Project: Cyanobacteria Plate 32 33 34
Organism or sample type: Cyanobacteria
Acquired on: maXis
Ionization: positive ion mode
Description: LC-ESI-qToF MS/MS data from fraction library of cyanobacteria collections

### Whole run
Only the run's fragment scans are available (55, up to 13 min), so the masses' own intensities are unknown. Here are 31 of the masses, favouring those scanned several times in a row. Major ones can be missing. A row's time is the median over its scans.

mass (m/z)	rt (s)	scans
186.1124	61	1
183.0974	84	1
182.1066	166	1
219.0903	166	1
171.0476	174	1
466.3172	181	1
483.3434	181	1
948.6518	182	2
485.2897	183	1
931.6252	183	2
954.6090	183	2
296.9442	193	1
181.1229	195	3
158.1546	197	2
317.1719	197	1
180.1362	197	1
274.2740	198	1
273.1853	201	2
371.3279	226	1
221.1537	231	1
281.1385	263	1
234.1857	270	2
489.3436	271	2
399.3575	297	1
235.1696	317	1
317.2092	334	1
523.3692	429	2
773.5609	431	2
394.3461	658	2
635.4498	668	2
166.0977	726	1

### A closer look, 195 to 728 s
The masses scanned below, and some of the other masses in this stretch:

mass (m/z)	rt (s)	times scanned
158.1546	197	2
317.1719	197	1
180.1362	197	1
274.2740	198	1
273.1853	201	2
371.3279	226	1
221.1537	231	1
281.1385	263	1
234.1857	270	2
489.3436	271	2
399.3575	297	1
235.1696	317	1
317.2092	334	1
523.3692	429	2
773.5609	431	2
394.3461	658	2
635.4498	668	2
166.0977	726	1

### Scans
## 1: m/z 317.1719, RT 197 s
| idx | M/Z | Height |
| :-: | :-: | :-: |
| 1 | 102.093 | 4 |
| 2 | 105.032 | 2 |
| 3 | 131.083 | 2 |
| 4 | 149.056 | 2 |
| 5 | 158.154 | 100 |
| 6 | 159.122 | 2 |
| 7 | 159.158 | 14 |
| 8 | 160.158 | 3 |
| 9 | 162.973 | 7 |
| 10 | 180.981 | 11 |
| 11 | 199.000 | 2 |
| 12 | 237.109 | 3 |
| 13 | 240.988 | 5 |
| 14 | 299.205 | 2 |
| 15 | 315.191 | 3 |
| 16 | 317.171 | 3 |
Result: Tentative composition C17H26NaO4+. This ion alone may not settle the call. Some main peaks are unassigned, so the spectrum may be mixed.

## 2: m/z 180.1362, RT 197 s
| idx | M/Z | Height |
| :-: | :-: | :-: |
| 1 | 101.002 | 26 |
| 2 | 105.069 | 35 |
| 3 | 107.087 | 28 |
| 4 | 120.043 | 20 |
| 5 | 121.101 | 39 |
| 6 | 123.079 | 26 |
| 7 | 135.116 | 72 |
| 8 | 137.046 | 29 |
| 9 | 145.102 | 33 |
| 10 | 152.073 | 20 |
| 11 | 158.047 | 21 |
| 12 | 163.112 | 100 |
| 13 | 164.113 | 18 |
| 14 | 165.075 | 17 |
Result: Composition C9H19NNaO+; not identified further. This ion alone may not settle the call.

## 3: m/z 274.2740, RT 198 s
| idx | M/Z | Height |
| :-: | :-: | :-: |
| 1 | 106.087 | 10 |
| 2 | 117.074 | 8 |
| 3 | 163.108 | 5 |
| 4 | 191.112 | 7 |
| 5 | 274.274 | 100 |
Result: Composition C16H36NO2+; not identified further.

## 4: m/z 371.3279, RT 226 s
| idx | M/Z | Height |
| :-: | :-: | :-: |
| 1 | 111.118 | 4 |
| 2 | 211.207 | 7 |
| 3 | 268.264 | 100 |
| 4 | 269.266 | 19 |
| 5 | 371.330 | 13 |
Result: Tentative composition C21H43N2O3+.
Peak formulas, by exact mass:
  371.330 C21H43N2O3+ (precursor)
  268.264 C17H34NO+
  211.207 C14H27O+

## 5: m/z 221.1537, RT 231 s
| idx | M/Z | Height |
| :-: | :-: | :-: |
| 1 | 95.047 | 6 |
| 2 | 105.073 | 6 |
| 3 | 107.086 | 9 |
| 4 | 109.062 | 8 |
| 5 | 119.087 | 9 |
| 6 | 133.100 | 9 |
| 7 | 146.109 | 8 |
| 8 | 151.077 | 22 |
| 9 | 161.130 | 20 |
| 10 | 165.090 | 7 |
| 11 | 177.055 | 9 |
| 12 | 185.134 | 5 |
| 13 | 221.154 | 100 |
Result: Composition C14H21O2+; not identified further. This scan alone may not settle the call.

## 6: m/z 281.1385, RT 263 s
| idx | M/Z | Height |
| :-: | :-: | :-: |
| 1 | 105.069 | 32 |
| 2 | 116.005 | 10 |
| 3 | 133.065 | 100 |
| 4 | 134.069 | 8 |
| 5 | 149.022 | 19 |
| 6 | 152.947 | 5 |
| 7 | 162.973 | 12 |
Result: Likely formula C15H20O5 ([M+H]+, ion C15H21O5+).
Peak formulas, by exact mass:
  149.022 C8H5O3+
  133.065 C9H9O+
  105.069 C8H9+

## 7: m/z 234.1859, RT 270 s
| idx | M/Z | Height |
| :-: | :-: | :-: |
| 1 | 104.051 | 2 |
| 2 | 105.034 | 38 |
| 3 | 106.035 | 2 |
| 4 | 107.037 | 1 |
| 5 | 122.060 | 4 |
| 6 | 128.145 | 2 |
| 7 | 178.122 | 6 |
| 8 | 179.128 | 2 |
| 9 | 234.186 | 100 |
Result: [M+H]+ of C15H23NO; best candidate, uncertain: N,N-dibutylbenzamide, CCCCN(CCCC)C(=O)c1ccccc1.
Peak formulas, by exact mass:
  234.186 C15H24NO+ (precursor)
  178.122 C11H16NO+ (C4H8 lost)
  122.060 C7H8NO+
  105.034 C7H5O+
Possible structures for C15H23NO [M+H]+ (probability):
  N,N-dibutylbenzamide, CCCCN(CCCC)C(=O)c1ccccc1: 51%
  other: 49%

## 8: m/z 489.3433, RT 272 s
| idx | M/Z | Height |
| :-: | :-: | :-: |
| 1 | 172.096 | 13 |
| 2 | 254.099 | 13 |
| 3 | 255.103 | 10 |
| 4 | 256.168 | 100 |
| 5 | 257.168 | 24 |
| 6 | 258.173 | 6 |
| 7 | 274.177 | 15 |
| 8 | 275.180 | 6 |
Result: Elutes with scan 7, and together they fit one molecule, C15H23NO, as [M+H]+ there and [2M+Na]+ here. So this ion is probably C30H46N2NaO2+.
Peak formulas, by exact mass:
  274.177 C15H25NNaO2+
  256.168 C15H23NNaO+

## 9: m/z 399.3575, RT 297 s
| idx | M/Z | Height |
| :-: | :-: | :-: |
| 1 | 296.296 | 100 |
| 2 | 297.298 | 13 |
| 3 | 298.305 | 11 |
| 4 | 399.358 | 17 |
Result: Likely pendecamaine, CCCCCCCCCCCCCCCC(=O)NCCC[N+](C)(C)CC(=O)[O-] or a close isomer (C23H46N2O3, [M+H]+).
Peak formulas, by exact mass:
  399.358 C23H47N2O3+ (precursor)
  296.296 C19H38NO+

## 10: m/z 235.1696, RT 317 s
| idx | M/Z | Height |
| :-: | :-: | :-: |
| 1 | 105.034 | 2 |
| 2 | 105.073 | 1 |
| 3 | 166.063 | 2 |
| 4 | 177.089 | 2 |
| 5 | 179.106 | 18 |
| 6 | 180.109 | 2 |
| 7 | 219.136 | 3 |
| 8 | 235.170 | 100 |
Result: [M+H]+ of C15H22O2; a weak lead is 3,5-Ditert-butyl-4-hydroxybenzaldehyde, CC(C)(C)c1cc(C=O)cc(C(C)(C)C)c1O or something close to it. This scan alone may not settle the call.
Peak formulas, by exact mass:
  235.170 C15H23O2+ (precursor)
  179.106 C11H15O2+ (C4H8 lost)
  105.034 C7H5O+
Possible structures for C15H22O2 [M+H]+ (probability):
  3,5-Ditert-butyl-4-hydroxybenzaldehyde, CC(C)(C)c1cc(C=O)cc(C(C)(C)C)c1O: 43%
  3,5-Di-tert-butylsalicylaldehyde, CC(C)(C)c1cc(C=O)c(O)c(C(C)(C)C)c1: 13%
  3,5-Di-tert-butylbenzoic acid, CC(C)(C)c1cc(C(=O)O)cc(C(C)(C)C)c1: 5%
  other: 39%

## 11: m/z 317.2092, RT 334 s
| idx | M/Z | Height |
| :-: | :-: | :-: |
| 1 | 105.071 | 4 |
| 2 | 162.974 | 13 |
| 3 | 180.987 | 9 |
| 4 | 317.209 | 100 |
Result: Tentative composition C18H30NaO3+. This scan alone may not settle the call.

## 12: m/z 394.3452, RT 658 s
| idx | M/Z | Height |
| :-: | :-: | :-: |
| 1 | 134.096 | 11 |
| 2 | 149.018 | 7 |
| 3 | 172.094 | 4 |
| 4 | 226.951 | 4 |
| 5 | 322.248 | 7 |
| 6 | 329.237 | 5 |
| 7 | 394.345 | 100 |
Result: Tentative composition C28H44N+.

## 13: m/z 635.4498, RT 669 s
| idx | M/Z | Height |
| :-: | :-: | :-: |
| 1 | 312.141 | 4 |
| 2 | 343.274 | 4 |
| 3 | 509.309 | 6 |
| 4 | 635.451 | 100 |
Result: Composition C35H64NaO8+; not identified further. This scan alone may not settle the call.

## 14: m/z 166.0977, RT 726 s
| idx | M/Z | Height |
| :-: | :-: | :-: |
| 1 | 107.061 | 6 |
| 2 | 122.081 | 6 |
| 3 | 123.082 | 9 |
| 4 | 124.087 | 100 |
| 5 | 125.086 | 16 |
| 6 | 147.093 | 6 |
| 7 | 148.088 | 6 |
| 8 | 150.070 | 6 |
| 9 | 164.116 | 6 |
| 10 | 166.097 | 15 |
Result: Likely formula C8H11N3O ([M+H]+, ion C8H12N3O+). This scan alone may not settle the call.
Peak formulas, by exact mass:
  166.097 C8H12N3O+ (precursor)
  148.088 C8H10N3+ (H2O lost)
  124.087 C6H10N3+ (C2H2O lost)
  107.061 C6H7N2+ (C2H5NO lost)

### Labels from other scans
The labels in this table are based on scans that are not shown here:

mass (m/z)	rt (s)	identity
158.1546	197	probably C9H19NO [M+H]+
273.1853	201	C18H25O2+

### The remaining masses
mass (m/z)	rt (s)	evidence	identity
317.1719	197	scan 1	tentatively C17H26NaO4+ (the spectrum may be mixed)
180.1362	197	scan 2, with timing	probably [M+Na]+ of the molecule that gives 158.1546 (C9H19NO)
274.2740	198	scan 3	probably C16H36NO2+
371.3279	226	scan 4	tentatively C21H43N2O3+
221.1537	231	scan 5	probably C14H21O2+
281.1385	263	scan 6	probably C15H20O5 [M+H]+
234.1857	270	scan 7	tentatively N,N-dibutylbenzamide, C15H23NO [M+H]+, usually a lab contaminant
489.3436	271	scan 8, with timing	probably [2M+Na]+ of the molecule that gives 234.1857 (tentatively N,N-dibutylbenzamide), usually a lab contaminant
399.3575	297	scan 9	likely pendecamaine or an isomer, C23H46N2O3 [M+H]+, usually a lab contaminant
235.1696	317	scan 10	tentatively 3,5-Ditert-butyl-4-hydroxybenzaldehyde or an isomer, C15H22O2 [M+H]+, usually a lab contaminant
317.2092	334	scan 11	tentatively C18H30NaO3+
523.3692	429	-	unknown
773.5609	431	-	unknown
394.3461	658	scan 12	tentatively C28H44N+
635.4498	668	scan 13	probably C35H64NaO8+
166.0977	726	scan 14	probably C8H11N3O [M+H]+

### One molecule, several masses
- At 197 s, 2 masses probably come from one molecule, C9H19NO: 158.1546 [M+H]+ and 180.1362 [M+Na]+.
- At 270 s, 2 masses probably come from one molecule, tentatively N,N-dibutylbenzamide (C15H23NO), usually a lab contaminant: 234.1857 [M+H]+ and 489.3436 [2M+Na]+.